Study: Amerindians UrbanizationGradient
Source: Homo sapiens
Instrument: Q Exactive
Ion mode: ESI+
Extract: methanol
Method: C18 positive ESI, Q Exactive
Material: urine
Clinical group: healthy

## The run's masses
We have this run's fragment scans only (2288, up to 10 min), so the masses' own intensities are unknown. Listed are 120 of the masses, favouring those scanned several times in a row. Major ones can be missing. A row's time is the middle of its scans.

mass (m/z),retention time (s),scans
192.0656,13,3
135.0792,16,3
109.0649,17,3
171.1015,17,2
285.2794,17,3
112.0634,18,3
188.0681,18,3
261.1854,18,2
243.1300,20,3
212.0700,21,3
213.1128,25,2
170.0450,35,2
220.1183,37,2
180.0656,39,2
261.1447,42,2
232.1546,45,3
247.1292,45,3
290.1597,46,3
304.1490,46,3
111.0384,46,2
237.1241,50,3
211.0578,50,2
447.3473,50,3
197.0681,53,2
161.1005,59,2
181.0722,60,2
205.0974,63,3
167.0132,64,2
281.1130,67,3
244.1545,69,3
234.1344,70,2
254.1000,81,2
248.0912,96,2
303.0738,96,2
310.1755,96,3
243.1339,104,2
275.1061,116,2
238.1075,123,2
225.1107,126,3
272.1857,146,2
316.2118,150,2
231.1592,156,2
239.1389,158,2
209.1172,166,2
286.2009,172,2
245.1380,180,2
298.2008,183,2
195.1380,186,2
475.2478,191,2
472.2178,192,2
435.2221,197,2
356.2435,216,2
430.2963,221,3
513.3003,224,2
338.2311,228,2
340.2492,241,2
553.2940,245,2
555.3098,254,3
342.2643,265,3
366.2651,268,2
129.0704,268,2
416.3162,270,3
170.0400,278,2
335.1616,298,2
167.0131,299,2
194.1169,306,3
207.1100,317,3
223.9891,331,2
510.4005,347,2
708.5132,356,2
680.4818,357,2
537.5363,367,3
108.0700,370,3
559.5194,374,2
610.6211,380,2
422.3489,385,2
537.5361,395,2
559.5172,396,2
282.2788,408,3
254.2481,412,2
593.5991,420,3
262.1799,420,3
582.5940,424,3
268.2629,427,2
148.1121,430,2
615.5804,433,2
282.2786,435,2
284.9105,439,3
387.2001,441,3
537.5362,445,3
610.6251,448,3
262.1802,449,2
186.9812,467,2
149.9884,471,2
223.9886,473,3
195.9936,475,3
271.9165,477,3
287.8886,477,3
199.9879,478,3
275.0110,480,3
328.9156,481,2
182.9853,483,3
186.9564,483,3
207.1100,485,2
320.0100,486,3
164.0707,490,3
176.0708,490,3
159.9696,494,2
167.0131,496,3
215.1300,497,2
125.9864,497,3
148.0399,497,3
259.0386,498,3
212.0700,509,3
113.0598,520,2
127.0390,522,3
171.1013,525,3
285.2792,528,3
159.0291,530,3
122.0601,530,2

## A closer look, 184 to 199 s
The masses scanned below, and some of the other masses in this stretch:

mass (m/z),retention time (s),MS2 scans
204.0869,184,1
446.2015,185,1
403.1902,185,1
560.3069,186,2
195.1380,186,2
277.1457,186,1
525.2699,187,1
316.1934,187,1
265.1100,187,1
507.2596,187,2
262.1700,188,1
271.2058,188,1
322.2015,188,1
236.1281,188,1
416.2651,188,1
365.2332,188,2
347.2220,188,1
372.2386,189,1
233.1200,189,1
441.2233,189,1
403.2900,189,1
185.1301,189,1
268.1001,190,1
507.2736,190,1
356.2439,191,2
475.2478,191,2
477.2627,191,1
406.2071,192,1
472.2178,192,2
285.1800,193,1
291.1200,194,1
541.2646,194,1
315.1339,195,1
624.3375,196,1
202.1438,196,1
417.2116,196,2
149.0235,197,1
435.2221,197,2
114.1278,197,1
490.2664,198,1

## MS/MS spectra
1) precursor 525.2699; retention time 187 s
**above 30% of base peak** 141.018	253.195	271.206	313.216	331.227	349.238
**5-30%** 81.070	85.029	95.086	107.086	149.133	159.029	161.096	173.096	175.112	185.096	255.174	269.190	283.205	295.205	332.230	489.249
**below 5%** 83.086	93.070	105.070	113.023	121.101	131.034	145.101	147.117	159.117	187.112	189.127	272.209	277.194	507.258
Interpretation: The ion is C27H41O10+. Confidence 0.94. Likely class: Steroids and steroid derivatives.
Peaks: 81.070 C6H9+ | 85.029 C4H5O2+ | 95.086 C7H11+ | 107.086 C8H11+ | 113.023 C5H5O3+ | 121.101 C9H13+ | 131.034 C5H7O4+ | 141.018 C6H5O4+ | 147.117 C11H15+ | 149.133 C11H17+ | 159.029 C6H7O5+ | 161.096 C11H13O+ | 173.096 C12H13O+ | 175.112 C12H15O+ | 185.096 C13H13O+ | 187.112 C13H15O+ | 253.195 C19H25+ | 255.174 C18H23O+ | 269.190 C19H25O+ | 271.206 C19H27O+ | 283.205 C20H27O+ | 295.205 C21H27O+ | 313.216 C21H29O2+ | 331.227 C21H31O3+ (C6H10O7 lost) | 349.238 C21H33O4+ (C6H8O6 lost) | 489.249 C27H37O8+ (2 H2O lost) | 507.258 C27H39O9+ (H2O lost)

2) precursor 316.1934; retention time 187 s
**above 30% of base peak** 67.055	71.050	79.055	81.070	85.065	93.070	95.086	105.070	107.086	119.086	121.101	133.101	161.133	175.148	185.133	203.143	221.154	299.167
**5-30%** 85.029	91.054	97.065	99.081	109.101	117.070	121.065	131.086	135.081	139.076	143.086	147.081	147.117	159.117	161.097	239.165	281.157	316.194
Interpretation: Best ion formula, uncertain: C16H30NO3S+. Confidence 0.78.
Peaks: 67.055 C5H7+ | 71.050 C4H7O+ | 79.055 C6H7+ | 81.070 C6H9+ | 85.029 C4H5O2+ | 85.065 C5H9O+ | 91.054 C7H7+ | 93.070 C7H9+ | 95.086 C7H11+ | 97.065 C6H9O+ | 99.081 C6H11O+ | 105.070 C8H9+ | 107.086 C8H11+ | 109.101 C8H13+ | 117.070 C9H9+ | 119.086 C9H11+ | 121.065 C8H9O+ | 121.101 C9H13+ (C7H17NO3S lost) | 131.086 C10H11+ | 133.101 C10H13+ | 135.081 C9H11O+ | 139.076 C8H11O2+ (C8H19NOS lost) | 143.086 C11H11+ | 147.081 C10H11O+ | 147.117 C11H15+ | 159.117 C12H15+ | 161.097 C11H13O+ | 161.133 C12H17+ | 175.148 C13H19+ | 185.133 C14H17+ | 203.143 C14H19O+ | 221.154 C14H21O2+ | 239.165 C14H23O3+ (C2H7NS lost) | 281.157 C16H25O2S+ (H2O + NH3 lost) | 299.167 C16H27O3S+ (NH3 lost) | 316.194 C16H30NO3S+ (precursor)

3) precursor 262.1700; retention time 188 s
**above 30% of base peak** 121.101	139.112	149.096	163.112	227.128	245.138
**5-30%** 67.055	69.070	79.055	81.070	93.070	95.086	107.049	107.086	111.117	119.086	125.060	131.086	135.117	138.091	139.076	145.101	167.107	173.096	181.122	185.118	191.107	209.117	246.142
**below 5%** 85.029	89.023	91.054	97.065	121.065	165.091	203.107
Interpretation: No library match. No confident formula. Low-mass fragments fit 111.117 C8H15+, 95.086 C7H11+, 81.070 C6H9+, 69.070 C5H9+, 67.055 C5H7+.

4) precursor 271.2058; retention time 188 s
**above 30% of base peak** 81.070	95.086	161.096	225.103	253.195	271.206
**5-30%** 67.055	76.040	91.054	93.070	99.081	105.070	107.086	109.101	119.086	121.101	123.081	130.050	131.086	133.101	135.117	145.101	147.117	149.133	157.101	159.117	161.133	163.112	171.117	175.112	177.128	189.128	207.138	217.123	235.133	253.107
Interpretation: The ion is C19H27O+. Confidence 1.00.
Peaks: 67.055 C5H7+ | 81.070 C6H9+ (C13H18O lost) | 91.054 C7H7+ (C12H20O lost) | 93.070 C7H9+ (C12H18O lost) | 95.086 C7H11+ (C12H16O lost) | 99.081 C6H11O+ (C13H16 lost) | 105.070 C8H9+ (C11H18O lost) | 107.086 C8H11+ (C11H16O lost) | 109.101 C8H13+ (C11H14O lost) | 119.086 C9H11+ (C10H16O lost) | 121.101 C9H13+ (C10H14O lost) | 123.081 C8H11O+ (C11H16 lost) | 131.086 C10H11+ (C9H16O lost) | 133.101 C10H13+ (C9H14O lost) | 135.117 C10H15+ (C9H12O lost) | 145.101 C11H13+ (C8H14O lost) | 147.117 C11H15+ (C8H12O lost) | 149.133 C11H17+ (C8H10O lost) | 157.101 C12H13+ (C7H14O lost) | 159.117 C12H15+ (C7H12O lost) | 161.096 C11H13O+ (C8H14 lost) | 161.133 C12H17+ (C7H10O lost) | 163.112 C11H15O+ (C8H12 lost) | 171.117 C13H15+ (C6H12O lost) | 175.112 C12H15O+ (C7H12 lost) | 177.128 C12H17O+ (C7H10 lost) | 189.128 C13H17O+ (C6H10 lost) | 253.195 C19H25+ (H2O lost) | 271.206 C19H27O+ (precursor)

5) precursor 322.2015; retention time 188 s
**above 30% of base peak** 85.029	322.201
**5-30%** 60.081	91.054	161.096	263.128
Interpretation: The ion is C18H28NO4+. Confidence 1.00. Likely class: Fatty Acyls.
Peaks: 60.081 C3H10N+ | 85.029 C4H5O2+ | 91.054 C7H7+ | 161.096 C11H13O+ (C7H15NO3 lost) | 263.128 C15H19O4+ (C3H9N lost) | 322.201 C18H28NO4+ (precursor)

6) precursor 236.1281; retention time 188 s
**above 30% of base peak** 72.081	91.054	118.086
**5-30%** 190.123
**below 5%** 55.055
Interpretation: [M+H]+ of C13H17NO3; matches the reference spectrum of CC(C)C(NC(=O)Cc1ccccc1)C(=O)O.
Peaks: 55.055 C4H7+ (C9H11NO3 lost) | 72.081 C4H10N+ valine immonium | 91.054 C7H7+ benzyl/tropylium | 118.086 C5H12NO2+ (C8H6O lost) | 190.123 C12H16NO+ (CH2O2 lost)

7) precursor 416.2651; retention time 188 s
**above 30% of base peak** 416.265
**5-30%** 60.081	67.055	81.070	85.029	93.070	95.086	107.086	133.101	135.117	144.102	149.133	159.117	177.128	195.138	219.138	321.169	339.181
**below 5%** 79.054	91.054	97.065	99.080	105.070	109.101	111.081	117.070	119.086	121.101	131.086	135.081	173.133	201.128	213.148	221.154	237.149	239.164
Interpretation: Likely formula C21H37NO7 ([M+H]+, ion C21H38NO7+). Confidence 0.95. Likely class: Fatty Acyls.
Peaks: 60.081 C3H10N+ | 67.055 C5H7+ | 79.054 C6H7+ | 81.070 C6H9+ | 85.029 C4H5O2+ | 91.054 C7H7+ | 93.070 C7H9+ | 95.086 C7H11+ | 97.065 C6H9O+ | 99.080 C6H11O+ | 105.070 C8H9+ | 107.086 C8H11+ | 109.101 C8H13+ | 111.081 C7H11O+ | 117.070 C9H9+ | 119.086 C9H11+ | 121.101 C9H13+ | 131.086 C10H11+ | 133.101 C10H13+ | 135.081 C9H11O+ | 135.117 C10H15+ | 144.102 C7H14NO2+ | 149.133 C11H17+ | 159.117 C12H15+ | 173.133 C13H17+ | 177.128 C12H17O+ | 195.138 C12H19O2+ | 201.128 C14H17O+ | 213.148 C12H21O3+ | 219.138 C14H19O2+ | 221.154 C14H21O2+ (C7H17NO5 lost) | 237.149 C14H21O3+ (C7H17NO4 lost) | 239.164 C14H23O3+ (C7H15NO4 lost) | 321.169 C18H25O5+ | 339.181 C18H27O6+ | 416.265 C21H38NO7+ (precursor)

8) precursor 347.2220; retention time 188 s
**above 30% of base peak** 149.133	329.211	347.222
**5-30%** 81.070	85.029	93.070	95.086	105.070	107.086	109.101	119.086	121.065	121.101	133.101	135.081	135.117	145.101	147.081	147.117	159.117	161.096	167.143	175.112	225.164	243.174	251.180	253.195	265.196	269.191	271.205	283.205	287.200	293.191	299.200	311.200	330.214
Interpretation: Likely formula C21H30O4 ([M+H]+, ion C21H31O4+). Confidence 0.72. Likely class: Steroids and steroid derivatives.
Peaks: 81.070 C6H9+ | 85.029 C4H5O2+ | 93.070 C7H9+ | 95.086 C7H11+ | 105.070 C8H9+ | 107.086 C8H11+ | 109.101 C8H13+ | 119.086 C9H11+ | 121.065 C8H9O+ | 121.101 C9H13+ | 133.101 C10H13+ | 135.081 C9H11O+ | 135.117 C10H15+ | 145.101 C11H13+ | 147.081 C10H11O+ | 147.117 C11H15+ | 149.133 C11H17+ (C10H14O4 lost) | 159.117 C12H15+ (C9H16O4 lost) | 161.096 C11H13O+ (C10H18O3 lost) | 167.143 C11H19O+ (C10H12O3 lost) | 175.112 C12H15O+ (C9H16O3 lost) | 225.164 C17H21+ (C4H10O4 lost) | 243.174 C17H23O+ (C4H8O3 lost) | 251.180 C19H23+ | 253.195 C19H25+ (C2H6O4 lost) | 265.196 C20H25+ | 269.191 C19H25O+ (C2H6O3 lost) | 271.205 C19H27O+ (C2H4O3 lost) | 283.205 C20H27O+ (CH2O2 + H2O lost) | 287.200 C19H27O2+ (C2H4O2 lost) | 293.191 C21H25O+ (3 H2O lost) | 299.200 C20H27O2+ (CH4O2 lost) | 311.200 C21H27O2+ (2 H2O lost) | 329.211 C21H29O3+ (H2O lost) | 347.222 C21H31O4+ (precursor)
Possible structures (probability): 0.19 Tetrahydrocortisone, CC12CCC(O)CC1CCC1C2C(=O)CC2(C)C1CCC2(O)C(=O)CO as [M+H-H2O]+ | 0.09 CC12CCCC=C1CCC1C2C(=O)CC2(C)C1CCC2(O)C(=O)CO as [M+H]+ | 0.06 21-hydroxy-5beta-pregnane-3,11,20-trione, CC12CC(=O)C3C(CCC4CC(=O)CCC43C)C1CCC2C(=O)CO as [M+H]+ | 0.66 other

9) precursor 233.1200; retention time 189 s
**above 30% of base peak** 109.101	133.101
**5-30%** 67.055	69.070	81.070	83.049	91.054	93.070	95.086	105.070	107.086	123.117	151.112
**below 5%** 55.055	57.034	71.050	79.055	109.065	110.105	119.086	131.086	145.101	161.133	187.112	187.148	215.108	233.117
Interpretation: Best ion formula, uncertain: C11H21O3S+. The call may need more than this one scan. Confidence 0.60.
Peaks: 67.055 C5H7+ (C6H14O3S lost) | 69.070 C5H9+ (C6H12O3S lost) | 79.055 C6H7+ | 81.070 C6H9+ (C5H12O3S lost) | 83.049 C5H7O+ (C6H14O2S lost) | 91.054 C7H7+ | 93.070 C7H9+ | 95.086 C7H11+ (C4H10O3S lost) | 105.070 C8H9+ | 107.086 C8H11+ | 109.101 C8H13+ (C3H8O3S lost) | 123.117 C9H15+ (C2H6O3S lost) | 133.101 C10H13+ | 151.112 C10H15O+

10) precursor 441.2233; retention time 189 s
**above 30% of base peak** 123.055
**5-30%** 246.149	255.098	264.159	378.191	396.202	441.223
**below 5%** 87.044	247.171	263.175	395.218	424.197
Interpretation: The ion is C21H33N2O8+. Confidence 0.93.
Peaks: 123.055 C6H7N2O+ | 246.149 C15H20NO2+ (C6H13NO6 lost) | 255.098 C11H15N2O5+ (C10H18O3 lost) | 264.159 C15H22NO3+ (C6H11NO5 lost) | 378.191 C20H28NO6+ (CH5NO2 lost) | 396.202 C20H30NO7+ (CH3NO lost) | 424.197 C21H30NO8+ (NH3 lost) | 441.223 C21H33N2O8+ (precursor)

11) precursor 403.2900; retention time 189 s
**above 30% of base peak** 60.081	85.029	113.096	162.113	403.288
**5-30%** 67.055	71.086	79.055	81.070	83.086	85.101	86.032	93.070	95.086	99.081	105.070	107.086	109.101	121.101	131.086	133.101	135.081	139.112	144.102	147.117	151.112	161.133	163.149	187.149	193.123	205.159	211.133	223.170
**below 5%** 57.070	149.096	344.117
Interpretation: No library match. No confident formula. Low-mass fragments fit 163.149 C12H19+, 161.133 C12H17+, 151.112 C10H15O+, 147.117 C11H15+, 133.101 C10H13+, 131.086 C10H11+, 121.101 C9H13+, 109.101 C8H13+, 107.086 C8H11+, 105.070 C8H9+, 95.086 C7H11+, 93.070 C7H9+, 85.101 C6H13+, 85.029 C4H5O2+, 83.086 C6H11+, 81.070 C6H9+, 79.055 C6H7+, 71.086 C5H11+, 67.055 C5H7+, 60.081 C3H10N+. Possible markers: 85.029 (the acylcarnitine marker).

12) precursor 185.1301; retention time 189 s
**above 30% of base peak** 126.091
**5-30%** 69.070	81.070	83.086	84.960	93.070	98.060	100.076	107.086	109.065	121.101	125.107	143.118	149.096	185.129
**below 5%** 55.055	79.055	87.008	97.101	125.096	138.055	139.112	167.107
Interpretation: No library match. No confident formula. Low-mass fragments fit 125.107 C7H13N2+, 121.101 C9H13+, 107.086 C8H11+, 93.070 C7H9+, 83.086 C6H11+, 81.070 C6H9+, 69.070 C5H9+.

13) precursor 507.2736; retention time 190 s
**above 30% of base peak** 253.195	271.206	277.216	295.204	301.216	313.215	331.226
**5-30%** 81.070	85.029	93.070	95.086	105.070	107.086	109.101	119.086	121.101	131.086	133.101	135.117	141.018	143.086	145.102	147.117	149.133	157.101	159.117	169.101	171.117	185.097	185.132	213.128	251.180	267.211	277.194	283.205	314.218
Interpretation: Likely formula C23H42N2O8S ([M+H]+, ion C23H43N2O8S+). This scan alone may not settle the call. Confidence 0.72.
Peaks: 81.070 C6H9+ | 85.029 C4H5O2+ | 93.070 C7H9+ | 95.086 C7H11+ | 105.070 C8H9+ | 107.086 C8H11+ | 109.101 C8H13+ | 119.086 C9H11+ | 121.101 C9H13+ | 131.086 C10H11+ | 133.101 C10H13+ | 135.117 C10H15+ | 141.018 C6H5O4+ | 143.086 C11H11+ | 145.102 C11H13+ | 147.117 C11H15+ | 149.133 C11H17+ | 157.101 C12H13+ | 159.117 C12H15+ | 169.101 C13H13+ | 171.117 C13H15+ | 185.097 C13H13O+ | 185.132 C14H17+ | 213.128 C15H17O+ | 253.195 C19H25+ | 267.211 C20H27+ | 271.206 C19H27O+ | 277.194 C13H29N2O2S+ | 277.216 C18H29O2+ | 283.205 C20H27O+ | 301.216 C20H29O2+ | 313.215 C21H29O2+ | 331.226 C21H31O3+

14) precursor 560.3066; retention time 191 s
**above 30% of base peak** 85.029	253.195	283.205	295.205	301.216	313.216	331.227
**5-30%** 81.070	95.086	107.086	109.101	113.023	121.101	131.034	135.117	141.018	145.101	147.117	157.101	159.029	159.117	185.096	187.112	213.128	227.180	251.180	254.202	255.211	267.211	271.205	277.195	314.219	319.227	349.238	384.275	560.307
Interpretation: The ion is C27H46NO11+. Confidence 0.92. Likely class: Steroids and steroid derivatives.
Peaks: 81.070 C6H9+ | 85.029 C4H5O2+ | 95.086 C7H11+ | 107.086 C8H11+ | 109.101 C8H13+ | 113.023 C5H5O3+ | 121.101 C9H13+ | 131.034 C5H7O4+ | 135.117 C10H15+ | 141.018 C6H5O4+ | 145.101 C11H13+ | 147.117 C11H15+ | 157.101 C12H13+ | 159.029 C6H7O5+ | 159.117 C12H15+ | 185.096 C13H13O+ | 187.112 C13H15O+ | 213.128 C15H17O+ | 227.180 C17H23+ | 251.180 C19H23+ | 253.195 C19H25+ | 255.211 C19H27+ | 267.211 C20H27+ | 271.205 C19H27O+ | 277.195 C21H25+ | 283.205 C20H27O+ | 295.205 C21H27O+ | 301.216 C20H29O2+ | 319.227 C20H31O3+ | 331.227 C21H31O3+ | 349.238 C21H33O4+ | 384.275 C21H38NO5+ (C6H8O6 lost) | 560.307 C27H46NO11+ (precursor)

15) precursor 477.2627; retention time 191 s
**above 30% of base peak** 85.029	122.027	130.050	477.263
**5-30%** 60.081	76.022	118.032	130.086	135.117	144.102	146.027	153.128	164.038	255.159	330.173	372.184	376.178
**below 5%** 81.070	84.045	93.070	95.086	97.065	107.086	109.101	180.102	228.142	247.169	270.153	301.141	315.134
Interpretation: Likely formula C22H40N2O7S ([M+H]+, ion C22H41N2O7S+). Confidence 0.72.
Peaks: 60.081 C3H10N+ | 76.022 C2H6NS+ | 84.045 C4H6NO+ | 85.029 C4H5O2+ | 118.032 C4H8NOS+ | 122.027 C3H8NO2S+ | 130.050 C5H8NO3+ | 130.086 C6H12NO2+ | 135.117 C10H15+ | 144.102 C7H14NO2+ | 146.027 C5H8NO2S+ | 153.128 C10H17O+ | 164.038 C5H10NO3S+ | 247.169 C16H23O2+ | 255.159 C14H23O4+ | 330.173 C16H28NO4S+ (C6H13NO3 lost) | 372.184 C18H30NO5S+ (C4H11NO2 lost) | 376.178 C17H30NO6S+ (C5H11NO lost) | 477.263 C22H41N2O7S+ (precursor)

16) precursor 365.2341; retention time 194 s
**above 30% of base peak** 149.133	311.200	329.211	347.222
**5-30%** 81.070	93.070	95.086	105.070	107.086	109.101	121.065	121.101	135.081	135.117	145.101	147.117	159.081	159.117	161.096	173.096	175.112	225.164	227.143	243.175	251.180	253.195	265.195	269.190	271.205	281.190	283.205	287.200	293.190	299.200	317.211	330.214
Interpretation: [M+H]+ of C21H32O5; a weak lead is Tetrahydrocortisone, CC12CCC(O)CC1CCC1C2C(=O)CC2(C)C1CCC2(O)C(=O)CO or something close to it. Confidence 0.65. Likely class: Steroids and steroid derivatives.
Peaks: 81.070 C6H9+ | 93.070 C7H9+ | 95.086 C7H11+ | 105.070 C8H9+ | 107.086 C8H11+ | 109.101 C8H13+ | 121.065 C8H9O+ | 121.101 C9H13+ | 135.081 C9H11O+ | 135.117 C10H15+ | 145.101 C11H13+ | 147.117 C11H15+ | 149.133 C11H17+ | 159.081 C11H11O+ | 159.117 C12H15+ | 161.096 C11H13O+ | 173.096 C12H13O+ (C9H20O4 lost) | 175.112 C12H15O+ (C9H18O4 lost) | 243.175 C17H23O+ (C4H10O4 lost) | 251.180 C19H23+ | 253.195 C19H25+ | 265.195 C20H25+ | 269.190 C19H25O+ | 271.205 C19H27O+ (C2H6O4 lost) | 281.190 C20H25O+ | 283.205 C20H27O+ | 287.200 C19H27O2+ (C2H6O3 lost) | 293.190 C21H25O+ | 299.200 C20H27O2+ | 311.200 C21H27O2+ (3 H2O lost) | 317.211 C20H29O3+ (CH4O2 lost) | 329.211 C21H29O3+ (2 H2O lost) | 347.222 C21H31O4+ (H2O lost)
Possible structures for C21H32O5 [M+H]+ (probability): 0.44 Tetrahydrocortisone, CC12CCC(O)CC1CCC1C2C(=O)CC2(C)C1CCC2(O)C(=O)CO | 0.09 18-Hydroxy-11-dehydrotetrahydrocorticosterone, CC12CCC(O)CC1CCC1C2C(=O)CC2(CO)C(C(=O)CO)CCC12 | 0.04 CC12C=CC(=O)CC1CCC1C2CCC2(C)C1C(O)CC2(O)C(O)CO | 0.04 CC12C(=CC(=O)CC1O)CCC1C2CCC2(C)C1CCC2(O)C(O)CO | 0.39 other

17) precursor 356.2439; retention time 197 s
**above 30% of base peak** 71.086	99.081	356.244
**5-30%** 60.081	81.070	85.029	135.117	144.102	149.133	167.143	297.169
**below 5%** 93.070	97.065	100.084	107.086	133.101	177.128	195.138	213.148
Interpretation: Tentatively the lipid CAR 12:2;O (C19H33NO5, [M+H]+). Confidence 0.83.
Peaks: 60.081 C3H10N+ | 71.086 C5H11+ | 81.070 C6H9+ | 85.029 C4H5O2+ | 93.070 C7H9+ | 97.065 C6H9O+ | 99.081 C6H11O+ | 107.086 C8H11+ | 133.101 C10H13+ | 135.117 C10H15+ | 144.102 C7H14NO2+ | 149.133 C11H17+ | 167.143 C11H19O+ (C8H15NO4 lost) | 297.169 C16H25O5+ (C3H9N lost) | 356.244 C19H34NO5+ (precursor)

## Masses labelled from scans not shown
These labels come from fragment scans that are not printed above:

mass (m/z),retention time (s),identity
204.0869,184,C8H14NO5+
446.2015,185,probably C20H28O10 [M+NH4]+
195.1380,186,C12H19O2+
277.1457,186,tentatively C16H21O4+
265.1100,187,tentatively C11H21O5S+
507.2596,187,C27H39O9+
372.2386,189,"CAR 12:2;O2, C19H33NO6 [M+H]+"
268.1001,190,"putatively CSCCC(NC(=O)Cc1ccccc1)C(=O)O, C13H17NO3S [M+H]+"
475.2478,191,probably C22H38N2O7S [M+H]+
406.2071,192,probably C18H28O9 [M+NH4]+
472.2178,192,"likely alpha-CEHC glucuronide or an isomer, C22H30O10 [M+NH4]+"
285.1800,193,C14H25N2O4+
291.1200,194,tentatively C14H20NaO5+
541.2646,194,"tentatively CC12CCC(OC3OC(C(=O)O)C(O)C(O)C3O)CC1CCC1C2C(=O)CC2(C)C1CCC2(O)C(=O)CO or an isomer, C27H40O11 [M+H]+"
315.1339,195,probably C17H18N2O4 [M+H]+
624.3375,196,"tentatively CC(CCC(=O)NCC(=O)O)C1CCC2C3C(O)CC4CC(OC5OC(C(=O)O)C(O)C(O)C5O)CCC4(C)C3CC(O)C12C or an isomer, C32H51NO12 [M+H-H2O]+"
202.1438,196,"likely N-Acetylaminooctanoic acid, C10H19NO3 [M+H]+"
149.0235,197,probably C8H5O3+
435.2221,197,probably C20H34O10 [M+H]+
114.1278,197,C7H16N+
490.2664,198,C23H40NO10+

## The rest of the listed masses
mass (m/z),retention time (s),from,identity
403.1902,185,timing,probably [M+K]+ of the molecule that gives 365.2332 (tentatively Tetrahydrocortisone or an isomer)
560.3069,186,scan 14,C27H46NO11+
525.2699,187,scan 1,C27H41O10+
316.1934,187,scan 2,tentatively C16H30NO3S+
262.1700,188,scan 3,unlabelled
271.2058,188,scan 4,C19H27O+
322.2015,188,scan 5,C18H28NO4+
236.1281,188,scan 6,"putatively CC(C)C(NC(=O)Cc1ccccc1)C(=O)O, C13H17NO3 [M+H]+"
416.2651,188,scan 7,probably C21H37NO7 [M+H]+
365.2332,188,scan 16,"tentatively Tetrahydrocortisone or an isomer, C21H32O5 [M+H]+"
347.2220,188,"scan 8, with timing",probably [M+H-H2O]+ of the molecule that gives 365.2332 (tentatively Tetrahydrocortisone or an isomer)
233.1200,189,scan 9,tentatively C11H21O3S+
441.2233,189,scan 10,C21H33N2O8+
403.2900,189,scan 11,unlabelled
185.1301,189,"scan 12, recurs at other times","unlabelled (perhaps background, or a peak's tail)"
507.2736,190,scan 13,probably C23H42N2O8S [M+H]+
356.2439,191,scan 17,"tentatively CAR 12:2;O, C19H33NO5 [M+H]+"
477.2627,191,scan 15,probably C22H40N2O7S [M+H]+
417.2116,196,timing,probably [M+H-H2O]+ of the molecule that gives 435.2221 (C20H34O10)

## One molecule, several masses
- At 188 s, 3 masses probably come from one molecule, tentatively Tetrahydrocortisone or an isomer (C21H32O5): 365.2332 [M+H]+, 403.1902 [M+K]+ and 347.2220 [M+H-H2O]+.
- At 197 s, 2 masses probably come from one molecule, C20H34O10: 435.2221 [M+H]+ and 417.2116 [M+H-H2O]+.